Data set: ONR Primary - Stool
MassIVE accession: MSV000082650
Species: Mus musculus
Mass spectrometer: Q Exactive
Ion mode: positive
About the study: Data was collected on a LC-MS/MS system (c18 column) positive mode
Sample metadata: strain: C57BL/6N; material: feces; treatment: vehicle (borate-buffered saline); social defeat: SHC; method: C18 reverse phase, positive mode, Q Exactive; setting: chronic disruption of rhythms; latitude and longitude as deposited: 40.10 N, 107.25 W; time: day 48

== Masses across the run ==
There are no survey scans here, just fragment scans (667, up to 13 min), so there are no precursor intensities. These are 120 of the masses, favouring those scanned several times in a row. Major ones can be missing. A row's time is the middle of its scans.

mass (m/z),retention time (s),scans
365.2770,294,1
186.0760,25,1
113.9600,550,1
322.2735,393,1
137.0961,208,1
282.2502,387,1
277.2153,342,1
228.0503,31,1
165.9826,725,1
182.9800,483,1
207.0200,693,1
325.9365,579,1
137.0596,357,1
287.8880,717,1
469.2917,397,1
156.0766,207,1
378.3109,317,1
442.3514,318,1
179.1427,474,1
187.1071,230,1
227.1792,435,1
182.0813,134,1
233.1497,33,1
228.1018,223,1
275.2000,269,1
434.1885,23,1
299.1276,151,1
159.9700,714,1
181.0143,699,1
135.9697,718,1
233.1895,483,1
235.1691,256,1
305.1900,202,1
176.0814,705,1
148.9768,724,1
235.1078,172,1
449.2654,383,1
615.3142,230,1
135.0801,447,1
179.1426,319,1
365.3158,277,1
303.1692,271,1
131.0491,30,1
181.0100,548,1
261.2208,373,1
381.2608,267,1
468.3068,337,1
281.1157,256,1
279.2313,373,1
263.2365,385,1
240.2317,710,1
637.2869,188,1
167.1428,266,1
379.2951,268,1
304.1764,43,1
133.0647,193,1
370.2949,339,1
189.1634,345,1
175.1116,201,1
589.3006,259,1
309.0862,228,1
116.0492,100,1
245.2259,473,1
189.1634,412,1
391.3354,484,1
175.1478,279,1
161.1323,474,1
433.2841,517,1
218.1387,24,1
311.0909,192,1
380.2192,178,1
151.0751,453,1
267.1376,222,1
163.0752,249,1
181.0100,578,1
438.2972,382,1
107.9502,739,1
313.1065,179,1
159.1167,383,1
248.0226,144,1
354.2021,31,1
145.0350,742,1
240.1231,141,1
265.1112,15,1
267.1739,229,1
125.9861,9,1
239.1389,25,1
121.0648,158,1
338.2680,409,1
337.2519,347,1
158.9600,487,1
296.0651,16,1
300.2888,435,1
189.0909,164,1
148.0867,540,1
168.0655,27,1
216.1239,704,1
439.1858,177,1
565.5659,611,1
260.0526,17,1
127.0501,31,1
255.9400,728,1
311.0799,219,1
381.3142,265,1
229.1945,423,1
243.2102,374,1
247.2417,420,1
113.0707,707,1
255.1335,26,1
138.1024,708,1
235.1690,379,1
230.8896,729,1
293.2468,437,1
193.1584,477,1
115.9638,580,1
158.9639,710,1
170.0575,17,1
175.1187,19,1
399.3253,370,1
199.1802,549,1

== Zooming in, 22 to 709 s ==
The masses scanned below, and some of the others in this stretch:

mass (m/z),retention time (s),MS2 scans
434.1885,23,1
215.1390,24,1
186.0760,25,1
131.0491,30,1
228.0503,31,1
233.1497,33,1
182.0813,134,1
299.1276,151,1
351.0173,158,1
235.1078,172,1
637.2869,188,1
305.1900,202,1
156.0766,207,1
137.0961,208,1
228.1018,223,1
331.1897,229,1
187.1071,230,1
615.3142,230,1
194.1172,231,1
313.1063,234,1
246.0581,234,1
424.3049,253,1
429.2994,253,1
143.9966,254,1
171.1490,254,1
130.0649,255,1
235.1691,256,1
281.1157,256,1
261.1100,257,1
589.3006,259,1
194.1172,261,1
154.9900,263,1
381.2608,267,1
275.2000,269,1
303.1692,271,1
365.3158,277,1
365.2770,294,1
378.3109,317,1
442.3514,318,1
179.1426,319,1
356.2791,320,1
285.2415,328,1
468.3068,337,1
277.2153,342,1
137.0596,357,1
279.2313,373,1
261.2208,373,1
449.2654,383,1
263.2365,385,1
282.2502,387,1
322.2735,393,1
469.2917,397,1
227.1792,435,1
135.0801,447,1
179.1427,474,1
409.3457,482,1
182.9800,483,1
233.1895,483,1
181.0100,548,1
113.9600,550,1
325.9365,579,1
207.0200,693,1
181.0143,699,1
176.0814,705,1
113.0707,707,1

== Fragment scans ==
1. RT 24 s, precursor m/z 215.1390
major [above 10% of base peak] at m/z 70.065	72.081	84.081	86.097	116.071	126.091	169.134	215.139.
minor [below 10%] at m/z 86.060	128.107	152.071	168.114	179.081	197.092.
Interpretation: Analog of H-thr-pro-oh (CC(O)C(N)C(=O)N1CCCC1C(=O)O); mass difference -1.9793, +CH2 -O. Ion C10H19N2O3+, neutral C10H18N2O3. Treat the relationship as a lead only.
Peaks:
- m/z 70.065 C4H8N+
- m/z 72.081 C4H10N+
- m/z 84.081 C5H10N+
- m/z 86.097 C5H12N+
- m/z 116.071 C5H10NO2+ (loss of C5H9NO)
- m/z 126.091 C7H12NO+ (loss of C3H7NO2)
- m/z 128.107 C7H14NO+ (loss of C3H5NO2)
- m/z 169.134 C9H17N2O+ (loss of CH2O2)
- m/z 215.139 precursor

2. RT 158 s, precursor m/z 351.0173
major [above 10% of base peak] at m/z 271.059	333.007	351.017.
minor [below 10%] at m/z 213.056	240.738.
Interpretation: The ion is C15H11O8S+. Estimated probability 0.94.
Ranked candidates for C15H10O8S [M+H]+:
- 5% O=c1c(-c2ccc(O)cc2)coc2cc(O)cc(OS(=O)(=O)O)c12
- 4% O=c1cc(-c2cccc(OS(=O)(=O)O)c2)oc2cc(O)c(O)cc12
- 3% (5,7-dihydroxy-4-oxo-2-phenylchromen-6-yl) hydrogen sulfate, O=c1cc(-c2ccccc2)oc2cc(O)c(OS(=O)(=O)O)c(O)c12
- 3% O=c1cc(-c2ccc(O)c(OS(=O)(=O)O)c2)oc2cc(O)ccc12
- 85% not listed
Peaks:
- m/z 213.056 C13H9O3+
- m/z 271.059 C15H11O5+ (loss of SO3)
- m/z 333.007 C15H9O7S+ (loss of H2O)
- m/z 351.017 precursor

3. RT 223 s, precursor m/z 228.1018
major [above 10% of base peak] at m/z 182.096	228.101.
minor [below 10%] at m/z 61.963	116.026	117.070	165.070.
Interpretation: C14H14NO2+; most likely C14H13NO2 as [M+H]+. No structure assigned. Estimated probability 0.90.
Peaks:
- m/z 117.070 C9H9+
- m/z 165.070 C13H9+ (loss of CH5NO2)
- m/z 182.096 C13H12N+ (loss of CH2O2)
- m/z 228.101 precursor

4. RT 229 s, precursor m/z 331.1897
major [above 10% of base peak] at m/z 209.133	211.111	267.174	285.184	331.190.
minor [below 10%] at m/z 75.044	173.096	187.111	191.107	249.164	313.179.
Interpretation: Tentatively 15-Hydroxy-7-oxodehydroabietic acid, CC(C)(O)c1ccc2c(c1)C(=O)CC1C(C)(C(=O)O)CCCC21C or a related isomer (C20H26O4, [M+H]+). Estimated probability 0.65. Class: Prenol lipids.
Ranked candidates for C20H26O4 [M+H]+:
- 24% 15-Hydroxy-7-oxodehydroabietic acid, CC(C)(O)c1ccc2c(c1)C(=O)CC1C(C)(C(=O)O)CCCC21C
- 12% C=C(CO)c1ccc2c(c1)C(O)CC1C(C)(C(=O)O)CCCC21C
- 64% not listed
Peaks:
- m/z 173.096 C12H13O+
- m/z 187.111 C13H15O+
- m/z 209.133 C16H17+
- m/z 211.111 C15H15O+
- m/z 249.164 C19H21+
- m/z 267.174 C19H23O+ (loss of CH2O2 + H2O)
- m/z 285.184 C19H25O2+ (loss of CH2O2)
- m/z 331.190 precursor

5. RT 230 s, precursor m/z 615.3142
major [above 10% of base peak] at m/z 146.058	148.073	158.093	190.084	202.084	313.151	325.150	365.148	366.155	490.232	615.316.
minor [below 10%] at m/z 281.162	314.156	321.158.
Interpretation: Tentatively Urobilinogen, CCC1=C(C)C(Cc2[nH]c(Cc3[nH]c(CC4NC(=O)C(C)=C4CC)c(C)c3CCC(=O)O)c(CCC(=O)O)c2C)NC1=O (C33H44N4O6, [M+Na]+). Estimated probability 0.67.
Ranked candidates for C33H44N4O6 [M+Na]+:
- 67% Urobilinogen, CCC1=C(C)C(Cc2[nH]c(Cc3[nH]c(CC4NC(=O)C(C)=C4CC)c(C)c3CCC(=O)O)c(CCC(=O)O)c2C)NC1=O
- 8% CCC1=C(C)C(Cc2[nH]c(Cc3[nH]c(CC4NC(=O)C(CC)=C4C)c(C)c3CCC(=O)O)c(CCC(=O)O)c2C)NC1=O
- 25% not listed
Peaks:
- m/z 146.058 C7H9NNaO+
- m/z 148.073 C7H11NNaO+
- m/z 158.093 C9H13NNa+
- m/z 190.084 C9H13NNaO2+
- m/z 202.084 C10H13NNaO2+
- m/z 281.162 C16H22N2NaO+
- m/z 325.150 C14H21N4O5+
- m/z 615.316 precursor

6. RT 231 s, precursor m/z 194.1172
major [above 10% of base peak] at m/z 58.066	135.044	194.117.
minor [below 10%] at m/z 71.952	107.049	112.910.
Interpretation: Tentatively (4-carboxyphenyl)methyl-trimethylazanium, C[N+](C)(C)Cc1ccc(C(=O)O)cc1 (C11H16NO2, [M]+). Estimated probability 0.57.
Ranked candidates for C11H16NO2 [M]+:
- 57% (4-carboxyphenyl)methyl-trimethylazanium, C[N+](C)(C)Cc1ccc(C(=O)O)cc1
- 6% (3-carboxyphenyl)methyl-trimethylazanium, C[N+](C)(C)Cc1cccc(C(=O)O)c1
- 37% not listed
Peaks:
- m/z 58.066 C3H8N+
- m/z 107.049 C7H7O+ (loss of C4H9NO)
- m/z 135.044 C8H7O2+ (loss of C3H9N)
- m/z 194.117 precursor

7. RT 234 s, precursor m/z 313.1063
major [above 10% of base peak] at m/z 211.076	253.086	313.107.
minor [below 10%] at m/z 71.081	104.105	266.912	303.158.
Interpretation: Tentative composition C18H17O5+. This ion alone may not settle the call. Estimated probability 0.63.
Peaks:
- m/z 211.076 C14H11O2+
- m/z 253.086 C16H13O3+ (loss of C2H4O2)
- m/z 313.107 precursor

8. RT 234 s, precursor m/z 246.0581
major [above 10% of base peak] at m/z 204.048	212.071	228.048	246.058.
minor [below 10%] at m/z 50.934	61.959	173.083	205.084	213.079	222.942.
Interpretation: C13H12NO2S+; most likely C13H11NO2S as [M+H]+. No structure assigned. Estimated probability 0.74.
Peaks:
- m/z 173.083 C11H11NO+•
- m/z 204.048 C11H10NOS+ (loss of C2H2O)
- m/z 212.071 C13H10NO2+ (loss of H2S)
- m/z 213.079 C13H11NO2+•
- m/z 228.048 C13H10NOS+ (loss of H2O)
- m/z 246.058 precursor

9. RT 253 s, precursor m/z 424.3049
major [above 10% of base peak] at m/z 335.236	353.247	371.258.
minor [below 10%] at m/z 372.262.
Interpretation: [M+NH4]+ of C24H38O5; probably 3-Dehydrocholic acid, CC(CCC(=O)O)C1CCC2C3C(O)CC4CC(=O)CCC4(C)C3CC(O)C12C or a near isomer. Estimated probability 0.87. Class: Steroids and steroid derivatives.
Ranked candidates for C24H38O5 [M+NH4]+:
- 39% 3-Dehydrocholic acid, CC(CCC(=O)O)C1CCC2C3C(O)CC4CC(=O)CCC4(C)C3CC(O)C12C
- 61% not listed
Peaks:
- m/z 335.236 C24H31O+
- m/z 353.247 C24H33O2+
- m/z 371.258 C24H35O3+ (loss of 2 H2O + NH3)

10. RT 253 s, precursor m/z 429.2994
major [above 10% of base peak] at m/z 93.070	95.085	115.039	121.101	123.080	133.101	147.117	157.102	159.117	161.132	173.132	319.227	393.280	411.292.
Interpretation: Tentative composition C27H41O4+. Estimated probability 0.78. Class: Steroids and steroid derivatives.
Ranked candidates for C27H40O4 [M+H]+:
- 14% C=C1CCC(O)CC1=CC=C1CCCC2(C)C1CCC2C(C)CC1CC(C)(O)C(=O)O1
- 86% not listed
Peaks:
- m/z 93.070 C7H9+
- m/z 95.085 C7H11+
- m/z 115.039 C5H7O3+
- m/z 121.101 C9H13+
- m/z 123.080 C8H11O+
- m/z 133.101 C10H13+
- m/z 147.117 C11H15+
- m/z 157.102 C12H13+
- m/z 159.117 C12H15+
- m/z 161.132 C12H17+
- m/z 173.132 C13H17+
- m/z 319.227 C20H31O3+
- m/z 393.280 C27H37O2+ (loss of 2 H2O)

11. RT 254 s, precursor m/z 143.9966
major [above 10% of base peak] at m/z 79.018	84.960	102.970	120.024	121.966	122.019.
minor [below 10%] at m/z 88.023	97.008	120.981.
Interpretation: Reads as inorganic or metal-containing ion. A better scan would help confirm this. Estimated probability 0.78.

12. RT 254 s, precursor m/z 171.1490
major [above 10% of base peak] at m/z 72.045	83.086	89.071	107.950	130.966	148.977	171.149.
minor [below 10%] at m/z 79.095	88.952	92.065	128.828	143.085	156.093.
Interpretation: Tentatively 3-Cyclohexyl-1,1-dimethylurea, CN(C)C(=O)NC1CCCCC1 (C9H18N2O, [M+H]+). Estimated probability 0.54.
Ranked candidates for C9H18N2O [M+H]+:
- 54% 3-Cyclohexyl-1,1-dimethylurea, CN(C)C(=O)NC1CCCCC1
- 46% not listed
Peaks:
- m/z 72.045 C3H6NO+ (loss of C6H13N)
- m/z 83.086 C6H11+ (loss of C3H8N2O)
- m/z 89.071 C3H9N2O+ (loss of C6H10)
- m/z 171.149 precursor

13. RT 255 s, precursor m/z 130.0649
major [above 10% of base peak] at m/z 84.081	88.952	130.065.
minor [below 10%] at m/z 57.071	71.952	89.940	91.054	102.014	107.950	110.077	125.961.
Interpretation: Small ions: 91.054 C7H7+, 57.071 C4H9+. Possible markers: 91.054 (benzyl or tropylium).

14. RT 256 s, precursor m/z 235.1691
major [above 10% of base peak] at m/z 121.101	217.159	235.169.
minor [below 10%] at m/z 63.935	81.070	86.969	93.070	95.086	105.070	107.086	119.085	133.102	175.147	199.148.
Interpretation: Tentatively Valerenic acid, CC(=CC1CCC(C)C2CCC(C)=C12)C(=O)O or a related isomer (C15H22O2, [M+H]+). Estimated probability 0.55.
Ranked candidates for C15H22O2 [M+H]+:
- 42% Valerenic acid, CC(=CC1CCC(C)C2CCC(C)=C12)C(=O)O
- 58% not listed
Peaks:
- m/z 81.070 C6H9+
- m/z 93.070 C7H9+
- m/z 95.086 C7H11+
- m/z 105.070 C8H9+
- m/z 107.086 C8H11+
- m/z 119.085 C9H11+
- m/z 121.101 C9H13+
- m/z 133.102 C10H13+
- m/z 199.148 C15H19+ (loss of 2 H2O)
- m/z 217.159 C15H21O+ (loss of H2O)
- m/z 235.169 precursor

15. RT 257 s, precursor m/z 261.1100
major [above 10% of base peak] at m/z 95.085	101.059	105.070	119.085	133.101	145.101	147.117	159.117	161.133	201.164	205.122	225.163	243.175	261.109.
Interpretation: Tentative composition C13H18NaO4+. A better scan would help confirm this. Estimated probability 0.72.
Peaks:
- m/z 95.085 C7H11+
- m/z 101.059 C5H9O2+
- m/z 105.070 C8H9+
- m/z 119.085 C9H11+
- m/z 133.101 C10H13+
- m/z 145.101 C11H13+
- m/z 147.117 C11H15+
- m/z 159.117 C12H15+
- m/z 261.109 precursor

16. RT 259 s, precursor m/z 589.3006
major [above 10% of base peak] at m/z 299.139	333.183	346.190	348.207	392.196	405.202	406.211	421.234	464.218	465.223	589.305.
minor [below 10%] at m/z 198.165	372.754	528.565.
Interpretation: C33H41N4O6+; most likely C33H40N4O6 as [M+H]+. No structure assigned. Estimated probability 0.82. Class: Tetrapyrroles and derivatives.
Ranked candidates for C33H40N4O6 [M+H]+:
- 10% CC=C1C(=CC2=NC(=Cc3[nH]c(CC4NC(=O)C(CC)=C4C)c(C)c3CCC(=O)O)C(CCC(=O)O)=C2C)NC(=O)C1C (in silico)
- 90% not listed
Peaks:
- m/z 299.139 C17H19N2O3+
- m/z 333.183 C21H23N3O+•
- m/z 346.190 C22H24N3O+
- m/z 348.207 C22H26N3O+
- m/z 392.196 C23H26N3O3+
- m/z 405.202 C21H29N2O6+
- m/z 406.211 C24H28N3O3+
- m/z 421.234 C22H33N2O6+
- m/z 464.218 C26H30N3O5+
- m/z 589.305 precursor

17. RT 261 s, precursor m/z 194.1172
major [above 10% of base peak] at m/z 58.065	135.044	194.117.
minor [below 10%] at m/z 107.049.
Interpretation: Tentatively (4-carboxyphenyl)methyl-trimethylazanium, C[N+](C)(C)Cc1ccc(C(=O)O)cc1 (C11H16NO2, [M]+). Estimated probability 0.58.
Ranked candidates for C11H16NO2 [M]+:
- 58% (4-carboxyphenyl)methyl-trimethylazanium, C[N+](C)(C)Cc1ccc(C(=O)O)cc1
- 6% (3-carboxyphenyl)methyl-trimethylazanium, C[N+](C)(C)Cc1cccc(C(=O)O)c1
- 36% not listed
Peaks:
- m/z 58.065 C3H8N+
- m/z 135.044 C8H7O2+ (loss of C3H9N)
- m/z 194.117 precursor

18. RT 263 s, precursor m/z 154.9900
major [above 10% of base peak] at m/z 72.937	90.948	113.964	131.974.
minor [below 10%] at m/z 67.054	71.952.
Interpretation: Reads as inorganic or metal-containing ion. Estimated probability 0.80.

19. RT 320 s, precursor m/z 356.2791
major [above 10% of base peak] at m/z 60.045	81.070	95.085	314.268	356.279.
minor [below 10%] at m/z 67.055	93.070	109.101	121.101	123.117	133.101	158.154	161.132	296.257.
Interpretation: C20H38NO4+; most likely C20H37NO4 as [M+H]+. No structure assigned. Estimated probability 0.77.
Peaks:
- m/z 60.045 C2H6NO+
- m/z 67.055 C5H7+
- m/z 81.070 C6H9+
- m/z 93.070 C7H9+
- m/z 95.085 C7H11+
- m/z 109.101 C8H13+
- m/z 121.101 C9H13+
- m/z 123.117 C9H15+
- m/z 133.101 C10H13+
- m/z 158.154 C9H20NO+
- m/z 161.132 C12H17+
- m/z 296.257 C18H34NO2+ (loss of C2H4O2)
- m/z 314.268 C18H36NO3+ (loss of C2H2O)
- m/z 356.279 precursor

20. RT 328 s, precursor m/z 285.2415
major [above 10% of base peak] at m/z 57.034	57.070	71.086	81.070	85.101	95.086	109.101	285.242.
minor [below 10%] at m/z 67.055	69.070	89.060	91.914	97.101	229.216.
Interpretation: The ion is C17H33O3+. Estimated probability 1.00. Class: Glycerolipids.
Peaks:
- m/z 57.034 C3H5O+
- m/z 57.070 C4H9+
- m/z 67.055 C5H7+
- m/z 69.070 C5H9+
- m/z 71.086 C5H11+
- m/z 81.070 C6H9+
- m/z 85.101 C6H13+
- m/z 95.086 C7H11+
- m/z 97.101 C7H13+
- m/z 109.101 C8H13+
- m/z 229.216 C14H29O2+ (loss of C3H4O)
- m/z 285.242 precursor

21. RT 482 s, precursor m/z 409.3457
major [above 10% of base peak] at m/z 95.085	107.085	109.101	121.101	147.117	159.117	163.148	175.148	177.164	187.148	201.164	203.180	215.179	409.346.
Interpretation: Level 3: related to the [M+H-H2O]+ ion of methyl betulonate, C=C(C)C1CCC2(C(=O)OC)CCC3(C)C(CCC4C5(C)CCC(=O)C(C)(C)C5CCC43C)C12, with -C2H2O (-42.0106 Da). That gives C29H45O+. The formula is firmer than the structure.
Peaks:
- m/z 95.085 C7H11+
- m/z 107.085 C8H11+
- m/z 109.101 C8H13+
- m/z 121.101 C9H13+
- m/z 147.117 C11H15+
- m/z 159.117 C12H15+
- m/z 163.148 C12H19+
- m/z 175.148 C13H19+
- m/z 177.164 C13H21+
- m/z 187.148 C14H19+
- m/z 201.164 C15H21+
- m/z 203.180 C15H23+
- m/z 215.179 C16H23+
- m/z 409.346 precursor

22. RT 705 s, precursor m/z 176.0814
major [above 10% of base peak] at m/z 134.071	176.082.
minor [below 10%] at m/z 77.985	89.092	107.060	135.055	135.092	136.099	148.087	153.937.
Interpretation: The ion is C9H10N3O+. Estimated probability 0.98.
Peaks:
- m/z 107.060 C6H7N2+ (loss of C3H3NO)
- m/z 134.071 C7H8N3+ (loss of C2H2O)
- m/z 135.055 C7H7N2O+ (loss of C2H3N)
- m/z 148.087 C8H10N3+ (loss of CO)
- m/z 176.082 precursor

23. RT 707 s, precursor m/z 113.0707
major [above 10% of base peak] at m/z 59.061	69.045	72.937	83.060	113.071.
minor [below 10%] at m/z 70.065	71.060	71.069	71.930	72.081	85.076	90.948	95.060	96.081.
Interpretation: C5H9N2O+; most likely C5H8N2O as [M+H]+. No structure assigned. Estimated probability 0.90.
Ranked candidates for C5H8N2O [M+H]+:
- 18% OCCn1ccnc1
- 82% not listed
Peaks:
- m/z 59.061 C2H7N2+ (loss of C3H2O)
- m/z 69.045 C3H5N2+ (loss of C2H4O)
- m/z 70.065 C4H8N+ (loss of HNCO)
- m/z 71.060 C3H7N2+ (loss of C2H2O)
- m/z 83.060 C4H7N2+ (loss of CH2O)
- m/z 85.076 C4H9N2+ (loss of CO)
- m/z 95.060 C5H7N2+ (loss of H2O)
- m/z 113.071 precursor

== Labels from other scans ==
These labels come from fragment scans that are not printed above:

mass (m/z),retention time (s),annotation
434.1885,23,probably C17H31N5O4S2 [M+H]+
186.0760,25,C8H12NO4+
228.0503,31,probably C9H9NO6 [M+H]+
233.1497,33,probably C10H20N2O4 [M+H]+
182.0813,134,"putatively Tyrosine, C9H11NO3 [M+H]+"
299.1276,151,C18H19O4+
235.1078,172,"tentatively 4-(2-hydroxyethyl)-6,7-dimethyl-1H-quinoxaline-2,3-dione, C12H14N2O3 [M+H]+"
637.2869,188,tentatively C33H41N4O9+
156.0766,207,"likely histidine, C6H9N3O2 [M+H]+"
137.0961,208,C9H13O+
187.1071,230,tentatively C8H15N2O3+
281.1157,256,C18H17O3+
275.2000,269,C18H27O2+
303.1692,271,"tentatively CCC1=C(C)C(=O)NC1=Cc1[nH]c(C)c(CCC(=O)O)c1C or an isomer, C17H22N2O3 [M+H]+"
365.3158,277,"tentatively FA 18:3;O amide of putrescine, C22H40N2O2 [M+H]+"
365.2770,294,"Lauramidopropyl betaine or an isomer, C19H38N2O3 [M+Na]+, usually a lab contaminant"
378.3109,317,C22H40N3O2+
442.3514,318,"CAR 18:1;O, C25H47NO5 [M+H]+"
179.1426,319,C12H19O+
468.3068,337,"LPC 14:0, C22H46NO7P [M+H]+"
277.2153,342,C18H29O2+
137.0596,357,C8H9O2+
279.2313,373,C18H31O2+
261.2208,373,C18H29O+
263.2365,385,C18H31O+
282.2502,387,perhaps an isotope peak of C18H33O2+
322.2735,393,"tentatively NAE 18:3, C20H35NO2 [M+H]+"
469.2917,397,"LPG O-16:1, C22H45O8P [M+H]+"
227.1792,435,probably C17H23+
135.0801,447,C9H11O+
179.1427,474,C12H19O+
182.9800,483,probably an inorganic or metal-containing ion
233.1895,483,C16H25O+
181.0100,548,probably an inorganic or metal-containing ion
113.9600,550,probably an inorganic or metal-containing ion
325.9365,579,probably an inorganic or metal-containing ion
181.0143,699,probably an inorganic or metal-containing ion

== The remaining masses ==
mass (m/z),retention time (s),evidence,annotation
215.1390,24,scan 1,C10H19N2O3+
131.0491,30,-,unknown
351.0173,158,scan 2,C15H11O8S+
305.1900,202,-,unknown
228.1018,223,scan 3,probably C14H13NO2 [M+H]+
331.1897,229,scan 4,"tentatively 15-Hydroxy-7-oxodehydroabietic acid or an isomer, C20H26O4 [M+H]+"
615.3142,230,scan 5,"tentatively Urobilinogen, C33H44N4O6 [M+Na]+"
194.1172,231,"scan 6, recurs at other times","tentatively (4-carboxyphenyl)methyl-trimethylazanium, C11H16NO2 [M]+, usually a lab contaminant (perhaps background, or a peak's tail)"
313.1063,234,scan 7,tentatively C18H17O5+
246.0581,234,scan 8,probably C13H11NO2S [M+H]+
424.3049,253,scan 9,"likely 3-Dehydrocholic acid or an isomer, C24H38O5 [M+NH4]+"
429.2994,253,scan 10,tentatively C27H41O4+
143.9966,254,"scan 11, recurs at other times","probably an inorganic or metal-containing ion (perhaps background, or a peak's tail)"
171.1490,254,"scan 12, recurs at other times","tentatively 3-Cyclohexyl-1,1-dimethylurea, C9H18N2O [M+H]+ (perhaps background, or a peak's tail)"
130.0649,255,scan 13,unknown
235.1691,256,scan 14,"tentatively Valerenic acid or an isomer, C15H22O2 [M+H]+"
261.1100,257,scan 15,tentatively C13H18NaO4+
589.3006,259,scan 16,probably C33H40N4O6 [M+H]+
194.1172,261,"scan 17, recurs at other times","tentatively (4-carboxyphenyl)methyl-trimethylazanium, C11H16NO2 [M]+, usually a lab contaminant (perhaps background, or a peak's tail)"
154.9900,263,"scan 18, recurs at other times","probably an inorganic or metal-containing ion (perhaps background, or a peak's tail)"
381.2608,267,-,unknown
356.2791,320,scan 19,probably C20H37NO4 [M+H]+
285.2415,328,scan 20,C17H33O3+
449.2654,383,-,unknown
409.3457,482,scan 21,C29H45O+
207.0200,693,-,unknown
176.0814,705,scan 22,C9H10N3O+
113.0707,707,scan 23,probably C5H8N2O [M+H]+